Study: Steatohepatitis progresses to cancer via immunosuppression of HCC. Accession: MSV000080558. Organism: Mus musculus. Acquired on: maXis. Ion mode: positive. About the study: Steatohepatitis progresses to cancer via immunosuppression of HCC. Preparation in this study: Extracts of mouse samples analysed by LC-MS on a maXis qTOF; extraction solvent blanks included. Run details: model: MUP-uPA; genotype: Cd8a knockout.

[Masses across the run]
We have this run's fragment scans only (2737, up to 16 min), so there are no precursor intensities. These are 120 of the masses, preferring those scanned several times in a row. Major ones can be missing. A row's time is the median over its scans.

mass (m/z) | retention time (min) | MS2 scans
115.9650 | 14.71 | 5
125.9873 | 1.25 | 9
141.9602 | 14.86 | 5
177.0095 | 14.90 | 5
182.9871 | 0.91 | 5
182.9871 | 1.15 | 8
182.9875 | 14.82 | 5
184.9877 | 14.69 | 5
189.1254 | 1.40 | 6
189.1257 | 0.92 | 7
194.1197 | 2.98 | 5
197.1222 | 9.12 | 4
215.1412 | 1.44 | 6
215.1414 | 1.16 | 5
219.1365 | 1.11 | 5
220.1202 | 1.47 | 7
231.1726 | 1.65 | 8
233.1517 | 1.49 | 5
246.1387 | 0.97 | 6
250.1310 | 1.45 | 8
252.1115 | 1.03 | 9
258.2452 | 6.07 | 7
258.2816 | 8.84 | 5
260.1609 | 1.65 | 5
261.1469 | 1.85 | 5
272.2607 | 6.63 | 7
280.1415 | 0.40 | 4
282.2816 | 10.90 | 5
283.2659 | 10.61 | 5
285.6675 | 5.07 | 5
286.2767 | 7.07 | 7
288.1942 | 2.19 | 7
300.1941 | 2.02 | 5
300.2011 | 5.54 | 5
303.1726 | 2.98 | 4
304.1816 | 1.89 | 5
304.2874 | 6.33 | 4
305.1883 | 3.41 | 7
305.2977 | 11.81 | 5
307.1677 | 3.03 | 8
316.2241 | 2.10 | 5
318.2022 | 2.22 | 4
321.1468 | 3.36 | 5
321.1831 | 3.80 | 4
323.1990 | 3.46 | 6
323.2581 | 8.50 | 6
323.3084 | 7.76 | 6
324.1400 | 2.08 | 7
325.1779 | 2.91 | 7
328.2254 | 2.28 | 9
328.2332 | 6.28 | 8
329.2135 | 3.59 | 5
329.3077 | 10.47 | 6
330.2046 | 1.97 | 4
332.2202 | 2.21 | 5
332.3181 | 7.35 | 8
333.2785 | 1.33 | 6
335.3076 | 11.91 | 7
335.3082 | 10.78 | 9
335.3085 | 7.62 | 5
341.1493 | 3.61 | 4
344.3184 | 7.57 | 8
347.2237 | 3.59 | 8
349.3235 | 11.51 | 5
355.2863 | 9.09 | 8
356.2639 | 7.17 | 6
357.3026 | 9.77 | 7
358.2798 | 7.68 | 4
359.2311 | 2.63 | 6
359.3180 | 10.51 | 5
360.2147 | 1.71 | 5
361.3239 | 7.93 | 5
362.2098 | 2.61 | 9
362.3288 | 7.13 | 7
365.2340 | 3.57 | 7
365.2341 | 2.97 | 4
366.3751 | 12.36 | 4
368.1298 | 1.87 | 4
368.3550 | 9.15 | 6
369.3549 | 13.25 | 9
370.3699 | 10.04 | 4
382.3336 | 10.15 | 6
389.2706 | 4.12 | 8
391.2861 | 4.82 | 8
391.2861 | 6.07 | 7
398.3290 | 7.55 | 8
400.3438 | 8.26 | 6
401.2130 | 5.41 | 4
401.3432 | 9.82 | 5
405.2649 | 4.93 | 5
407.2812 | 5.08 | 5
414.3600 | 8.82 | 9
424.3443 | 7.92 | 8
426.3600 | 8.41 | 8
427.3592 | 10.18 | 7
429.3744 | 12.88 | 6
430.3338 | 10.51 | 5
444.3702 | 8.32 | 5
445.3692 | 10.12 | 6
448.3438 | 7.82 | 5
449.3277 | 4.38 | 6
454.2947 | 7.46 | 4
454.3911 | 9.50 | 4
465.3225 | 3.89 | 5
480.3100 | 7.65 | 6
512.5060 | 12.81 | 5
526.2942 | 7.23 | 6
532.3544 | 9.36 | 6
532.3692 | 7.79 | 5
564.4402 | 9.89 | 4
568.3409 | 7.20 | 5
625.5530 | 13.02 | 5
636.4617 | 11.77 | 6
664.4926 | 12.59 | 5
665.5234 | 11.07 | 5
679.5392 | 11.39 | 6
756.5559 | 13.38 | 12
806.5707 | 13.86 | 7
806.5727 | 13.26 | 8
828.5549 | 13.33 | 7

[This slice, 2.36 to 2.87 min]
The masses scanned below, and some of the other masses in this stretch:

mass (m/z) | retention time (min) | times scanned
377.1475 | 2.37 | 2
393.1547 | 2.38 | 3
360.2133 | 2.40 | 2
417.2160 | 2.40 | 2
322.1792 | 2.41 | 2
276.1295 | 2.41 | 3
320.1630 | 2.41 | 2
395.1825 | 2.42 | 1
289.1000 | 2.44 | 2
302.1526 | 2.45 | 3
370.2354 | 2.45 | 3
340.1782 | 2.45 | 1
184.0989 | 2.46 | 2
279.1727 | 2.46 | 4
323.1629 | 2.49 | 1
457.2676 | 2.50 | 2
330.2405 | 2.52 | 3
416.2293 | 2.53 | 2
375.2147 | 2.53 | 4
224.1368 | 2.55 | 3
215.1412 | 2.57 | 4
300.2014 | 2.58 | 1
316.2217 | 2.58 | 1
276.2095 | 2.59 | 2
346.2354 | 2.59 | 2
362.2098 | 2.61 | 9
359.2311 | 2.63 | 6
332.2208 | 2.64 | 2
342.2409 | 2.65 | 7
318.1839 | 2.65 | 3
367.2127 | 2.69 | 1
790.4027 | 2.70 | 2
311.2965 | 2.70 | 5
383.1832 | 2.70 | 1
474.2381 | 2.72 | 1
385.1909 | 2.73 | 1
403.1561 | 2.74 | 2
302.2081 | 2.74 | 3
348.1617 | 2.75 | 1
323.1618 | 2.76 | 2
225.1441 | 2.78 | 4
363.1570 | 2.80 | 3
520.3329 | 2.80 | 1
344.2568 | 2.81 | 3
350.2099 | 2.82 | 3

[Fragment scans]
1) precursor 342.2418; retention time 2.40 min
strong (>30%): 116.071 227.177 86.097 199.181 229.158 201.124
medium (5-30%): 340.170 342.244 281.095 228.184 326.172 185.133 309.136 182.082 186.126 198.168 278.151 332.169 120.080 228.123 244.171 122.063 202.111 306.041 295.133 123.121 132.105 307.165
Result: Likely formula C17H31N3O4 ([M+H]+, ion C17H32N3O4+). This scan alone may not settle the call.
Possible structures for C17H31N3O4 [M+H]+ (probability): Leu-Ile-Pro, CCC(C)C(NC(=O)C(N)CC(C)C)C(=O)N1CCCC1C(=O)O (0.15) | Ile-Ile-Pro, CCC(C)C(N)C(=O)NC(C(=O)N1CCCC1C(=O)O)C(C)CC (0.14) | Ile-Leu-Pro, CCC(C)C(N)C(=O)NC(CC(C)C)C(=O)N1CCCC1C(=O)O (0.12) | Leu-Leu-Pro, CC(C)CC(N)C(=O)NC(CC(C)C)C(=O)N1CCCC1C(=O)O (0.11) | something else (0.48)

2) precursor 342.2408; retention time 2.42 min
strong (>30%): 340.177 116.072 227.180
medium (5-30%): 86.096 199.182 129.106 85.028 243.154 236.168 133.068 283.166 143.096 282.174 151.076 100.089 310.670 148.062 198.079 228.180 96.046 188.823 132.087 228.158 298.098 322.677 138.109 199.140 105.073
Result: Tentative composition C17H32N3O4+. This scan alone may not settle the call.

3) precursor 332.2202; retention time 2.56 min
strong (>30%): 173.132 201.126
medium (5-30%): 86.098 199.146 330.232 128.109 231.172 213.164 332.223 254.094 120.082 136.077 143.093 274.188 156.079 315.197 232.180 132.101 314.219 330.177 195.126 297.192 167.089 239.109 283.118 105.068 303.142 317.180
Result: Likely formula C15H29N3O5 ([M+H]+, ion C15H30N3O5+). This scan alone may not settle the call.

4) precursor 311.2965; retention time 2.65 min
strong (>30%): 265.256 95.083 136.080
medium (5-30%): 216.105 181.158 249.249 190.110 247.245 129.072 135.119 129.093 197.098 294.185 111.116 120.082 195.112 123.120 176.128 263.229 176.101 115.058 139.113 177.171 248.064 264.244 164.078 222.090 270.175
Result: Mass differences fit C2H6O to 265.256. Fragments with one fitting formula: 111.116 C8H15+.

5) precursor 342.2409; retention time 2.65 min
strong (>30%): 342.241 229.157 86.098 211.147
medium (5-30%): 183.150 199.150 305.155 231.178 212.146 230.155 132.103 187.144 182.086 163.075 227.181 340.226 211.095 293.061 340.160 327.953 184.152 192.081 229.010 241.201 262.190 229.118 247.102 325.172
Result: Assigned product ions: 229.157 C11H21N2O3+, 211.147 C11H19N2O2+, 86.098 C5H12N+. Likely diprotin A, CCC(C)C(N)C(=O)N1CCCC1C(=O)NC(C(=O)O)C(C)CC or a close isomer (C17H31N3O4, [M+H]+).
Possible structures for C17H31N3O4 [M+H]+ (probability): diprotin A, CCC(C)C(N)C(=O)N1CCCC1C(=O)NC(C(=O)O)C(C)CC (0.22) | Leu-Pro-Ile, CCC(C)C(NC(=O)C1CCCN1C(=O)C(N)CC(C)C)C(=O)O (0.05) | Ile-Pro-Leu, CCC(C)C(N)C(=O)N1CCCC1C(=O)NC(CC(C)C)C(=O)O (0.04) | something else (0.69)

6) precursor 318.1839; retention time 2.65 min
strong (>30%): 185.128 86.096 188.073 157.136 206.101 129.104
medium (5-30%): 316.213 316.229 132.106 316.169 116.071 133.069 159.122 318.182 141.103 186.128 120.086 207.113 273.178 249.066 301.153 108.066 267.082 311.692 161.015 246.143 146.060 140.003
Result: [M+H]+ of C17H23N3O3; a weak lead is H-ile-trp-oh, CCC(C)C(N)C(=O)NC(Cc1c[nH]c2ccccc12)C(=O)O or something close to it. Likely class: Carboxylic acids and derivatives. This scan alone may not settle the call.
Possible structures for C17H23N3O3 [M+H]+ (probability): H-ile-trp-oh, CCC(C)C(N)C(=O)NC(Cc1c[nH]c2ccccc12)C(=O)O (0.22) | Leu-Trp, CC(C)CC(N)C(=O)NC(Cc1c[nH]c2ccccc12)C(=O)O (0.09) | something else (0.69)

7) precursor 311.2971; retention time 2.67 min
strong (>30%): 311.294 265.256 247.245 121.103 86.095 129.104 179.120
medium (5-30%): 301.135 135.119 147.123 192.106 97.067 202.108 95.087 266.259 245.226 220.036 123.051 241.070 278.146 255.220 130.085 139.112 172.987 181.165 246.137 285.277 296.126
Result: Mass differences fit C2H6O to 265.256. Fragments with one fitting formula: 97.067 C6H9O+, 95.087 C7H11+, 86.095 C5H12N+.

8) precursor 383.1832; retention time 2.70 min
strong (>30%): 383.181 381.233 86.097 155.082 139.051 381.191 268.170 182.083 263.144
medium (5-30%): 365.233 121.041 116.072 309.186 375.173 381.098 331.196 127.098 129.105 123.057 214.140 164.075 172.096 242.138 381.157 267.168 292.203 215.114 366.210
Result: Mass differences fit C2H2O3 to 309.186. Fragments with one fitting formula: 116.072 C5H10NO2+, 86.097 C5H12N+.

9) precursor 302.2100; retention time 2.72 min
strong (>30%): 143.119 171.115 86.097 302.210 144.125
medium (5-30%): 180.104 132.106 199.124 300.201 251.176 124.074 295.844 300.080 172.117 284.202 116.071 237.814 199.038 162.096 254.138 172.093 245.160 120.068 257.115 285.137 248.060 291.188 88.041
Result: Likely formula C14H27N3O4 ([M+H]+, ion C14H28N3O4+). This scan alone may not settle the call.
Possible structures for C14H27N3O4 [M+H]+ (probability): Gly-Leu-Ile, CCC(C)C(NC(=O)C(CC(C)C)NC(=O)CN)C(=O)O (0.06) | Gly-Leu-Leu, CC(C)CC(NC(=O)C(CC(C)C)NC(=O)CN)C(=O)O (0.05) | CC(C)CC(N)C(=O)NCC(=O)NC(CC(C)C)C(=O)O (0.04) | Gly-Ile-Leu, CCC(C)C(NC(=O)CN)C(=O)NC(CC(C)C)C(=O)O (0.04) | Gly-Ile-Ile, CCC(C)C(NC(=O)C(NC(=O)CN)C(C)CC)C(=O)O (0.04) | something else (0.77)

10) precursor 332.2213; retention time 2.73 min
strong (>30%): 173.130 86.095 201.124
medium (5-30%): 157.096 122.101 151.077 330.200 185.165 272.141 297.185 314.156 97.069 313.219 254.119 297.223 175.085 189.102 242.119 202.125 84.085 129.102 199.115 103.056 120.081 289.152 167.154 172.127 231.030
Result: Likely formula C15H29N3O5 ([M+H]+, ion C15H30N3O5+). This scan alone may not settle the call.
Possible structures for C15H29N3O5 [M+H]+ (probability): Ile-Ser-Ile, CCC(C)C(N)C(=O)NC(CO)C(=O)NC(C(=O)O)C(C)CC (0.09) | Leu-Ser-Leu, CC(C)CC(N)C(=O)NC(CO)C(=O)NC(CC(C)C)C(=O)O (0.05) | Ile-Ser-Leu, CCC(C)C(N)C(=O)NC(CO)C(=O)NC(CC(C)C)C(=O)O (0.04) | Leu-Ser-Ile, CCC(C)C(NC(=O)C(CO)NC(=O)C(N)CC(C)C)C(=O)O (0.03) | something else (0.79)

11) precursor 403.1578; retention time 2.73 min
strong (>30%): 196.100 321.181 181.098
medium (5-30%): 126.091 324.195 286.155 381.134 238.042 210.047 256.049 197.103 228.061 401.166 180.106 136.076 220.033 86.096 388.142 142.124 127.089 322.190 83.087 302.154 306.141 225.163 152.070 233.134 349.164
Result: Fragments with one fitting formula: 86.096 C5H12N+, 83.087 C6H11+.

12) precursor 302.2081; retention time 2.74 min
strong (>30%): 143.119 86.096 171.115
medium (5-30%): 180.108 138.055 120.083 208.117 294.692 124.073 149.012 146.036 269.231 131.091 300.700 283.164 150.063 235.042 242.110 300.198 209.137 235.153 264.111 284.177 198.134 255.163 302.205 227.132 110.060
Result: Likely formula C14H27N3O4 ([M+H]+, ion C14H28N3O4+). This scan alone may not settle the call.
Possible structures for C14H27N3O4 [M+H]+ (probability): Gly-Leu-Ile, CCC(C)C(NC(=O)C(CC(C)C)NC(=O)CN)C(=O)O (0.06) | Gly-Leu-Leu, CC(C)CC(NC(=O)C(CC(C)C)NC(=O)CN)C(=O)O (0.05) | CC(C)CC(N)C(=O)NCC(=O)NC(CC(C)C)C(=O)O (0.04) | Gly-Ile-Leu, CCC(C)C(NC(=O)CN)C(=O)NC(CC(C)C)C(=O)O (0.04) | Gly-Ile-Ile, CCC(C)C(NC(=O)C(NC(=O)CN)C(C)CC)C(=O)O (0.04) | something else (0.77)

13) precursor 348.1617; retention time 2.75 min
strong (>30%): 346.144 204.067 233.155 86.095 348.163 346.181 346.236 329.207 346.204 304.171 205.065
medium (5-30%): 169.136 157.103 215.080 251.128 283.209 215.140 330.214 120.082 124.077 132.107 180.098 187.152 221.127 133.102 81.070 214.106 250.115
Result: Mass differences fit CO2 to 304.171.

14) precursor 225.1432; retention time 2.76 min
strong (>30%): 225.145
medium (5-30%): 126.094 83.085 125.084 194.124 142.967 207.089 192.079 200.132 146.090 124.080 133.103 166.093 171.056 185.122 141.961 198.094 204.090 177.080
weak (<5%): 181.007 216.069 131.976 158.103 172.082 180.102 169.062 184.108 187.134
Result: Fragments with one fitting formula: 83.085 C6H11+.

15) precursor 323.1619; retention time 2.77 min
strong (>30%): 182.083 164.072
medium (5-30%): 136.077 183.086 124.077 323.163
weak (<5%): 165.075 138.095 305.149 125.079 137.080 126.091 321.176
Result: Tentative composition C16H23N2O5+.

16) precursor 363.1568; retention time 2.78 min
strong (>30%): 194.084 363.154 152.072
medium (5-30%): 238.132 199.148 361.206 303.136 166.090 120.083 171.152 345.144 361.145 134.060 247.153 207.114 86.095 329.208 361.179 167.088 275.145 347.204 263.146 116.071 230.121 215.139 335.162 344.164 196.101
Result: Tentative composition C18H23N2O6+.

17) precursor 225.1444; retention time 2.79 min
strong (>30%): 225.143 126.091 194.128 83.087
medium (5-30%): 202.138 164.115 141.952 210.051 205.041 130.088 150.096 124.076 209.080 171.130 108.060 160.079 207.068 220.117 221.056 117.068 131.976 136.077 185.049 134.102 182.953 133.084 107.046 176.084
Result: Fragments with one fitting formula: 83.087 C6H11+.

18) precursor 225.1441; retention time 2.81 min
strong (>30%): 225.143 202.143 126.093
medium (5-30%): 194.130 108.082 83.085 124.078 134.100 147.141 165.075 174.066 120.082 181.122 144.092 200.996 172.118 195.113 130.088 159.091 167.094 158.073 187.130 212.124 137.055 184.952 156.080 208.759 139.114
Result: Fragments with one fitting formula: 147.141 C8H19O2+, 83.085 C6H11+.

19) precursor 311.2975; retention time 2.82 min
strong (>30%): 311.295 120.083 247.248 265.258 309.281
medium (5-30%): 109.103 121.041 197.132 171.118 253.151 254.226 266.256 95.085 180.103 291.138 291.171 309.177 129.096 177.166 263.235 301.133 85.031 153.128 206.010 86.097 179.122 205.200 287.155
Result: Mass differences fit C2H6O to 265.258. Fragments with one fitting formula: 109.103 C8H13+, 86.097 C5H12N+.

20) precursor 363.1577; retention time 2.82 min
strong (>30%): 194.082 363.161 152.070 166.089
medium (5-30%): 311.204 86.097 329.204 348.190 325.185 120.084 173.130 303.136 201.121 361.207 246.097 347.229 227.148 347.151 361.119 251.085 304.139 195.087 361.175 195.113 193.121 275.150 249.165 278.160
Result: Mass differences fit C2H4O2 to 303.136. Fragments with one fitting formula: 86.097 C5H12N+.

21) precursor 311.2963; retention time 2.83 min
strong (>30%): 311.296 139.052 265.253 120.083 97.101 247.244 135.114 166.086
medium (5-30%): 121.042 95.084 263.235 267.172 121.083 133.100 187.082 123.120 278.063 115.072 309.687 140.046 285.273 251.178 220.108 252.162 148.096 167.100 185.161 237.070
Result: Tentative composition C20H39O2+. Some main peaks are unassigned, so the spectrum may be mixed.

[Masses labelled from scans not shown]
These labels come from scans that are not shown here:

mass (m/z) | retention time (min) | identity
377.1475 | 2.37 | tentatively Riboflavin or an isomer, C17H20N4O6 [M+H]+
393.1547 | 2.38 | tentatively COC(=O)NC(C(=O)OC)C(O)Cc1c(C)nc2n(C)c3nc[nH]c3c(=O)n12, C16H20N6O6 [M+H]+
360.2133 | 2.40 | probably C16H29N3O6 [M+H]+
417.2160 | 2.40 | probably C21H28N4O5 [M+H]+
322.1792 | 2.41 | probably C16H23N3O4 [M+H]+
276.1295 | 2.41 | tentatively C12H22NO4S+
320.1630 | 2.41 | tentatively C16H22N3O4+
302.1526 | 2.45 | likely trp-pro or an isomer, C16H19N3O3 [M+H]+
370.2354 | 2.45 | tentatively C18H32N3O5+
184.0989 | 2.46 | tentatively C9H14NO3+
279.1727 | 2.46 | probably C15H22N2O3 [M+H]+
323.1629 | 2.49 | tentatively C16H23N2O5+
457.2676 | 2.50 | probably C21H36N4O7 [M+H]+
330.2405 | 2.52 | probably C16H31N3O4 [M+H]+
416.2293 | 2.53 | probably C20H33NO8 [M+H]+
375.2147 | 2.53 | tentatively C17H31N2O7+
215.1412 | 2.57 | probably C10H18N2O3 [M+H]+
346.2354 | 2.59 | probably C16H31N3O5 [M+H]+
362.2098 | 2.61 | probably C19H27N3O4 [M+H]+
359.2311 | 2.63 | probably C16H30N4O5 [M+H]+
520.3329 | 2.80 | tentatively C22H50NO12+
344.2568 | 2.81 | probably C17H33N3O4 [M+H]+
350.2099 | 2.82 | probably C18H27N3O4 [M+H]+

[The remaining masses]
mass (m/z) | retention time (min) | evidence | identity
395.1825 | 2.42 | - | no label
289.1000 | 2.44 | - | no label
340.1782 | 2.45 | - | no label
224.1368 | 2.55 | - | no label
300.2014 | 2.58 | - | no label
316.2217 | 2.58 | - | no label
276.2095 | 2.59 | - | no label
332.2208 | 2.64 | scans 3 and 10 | probably C15H29N3O5 [M+H]+
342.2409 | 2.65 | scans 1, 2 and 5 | likely diprotin A or an isomer, C17H31N3O4 [M+H]+
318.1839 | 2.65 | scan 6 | tentatively H-ile-trp-oh or an isomer, C17H23N3O3 [M+H]+
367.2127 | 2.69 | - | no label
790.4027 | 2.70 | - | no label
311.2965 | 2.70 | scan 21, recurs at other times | tentatively C20H39O2+ (the spectrum may be mixed) (perhaps background, or a peak's tail)
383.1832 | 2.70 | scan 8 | no label
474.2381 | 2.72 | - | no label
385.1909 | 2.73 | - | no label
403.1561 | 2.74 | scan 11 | no label
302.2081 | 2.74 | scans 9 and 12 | probably C14H27N3O4 [M+H]+
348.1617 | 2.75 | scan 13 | no label
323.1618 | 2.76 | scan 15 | tentatively C16H23N2O5+
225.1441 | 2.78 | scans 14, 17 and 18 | no label
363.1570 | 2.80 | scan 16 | tentatively C18H23N2O6+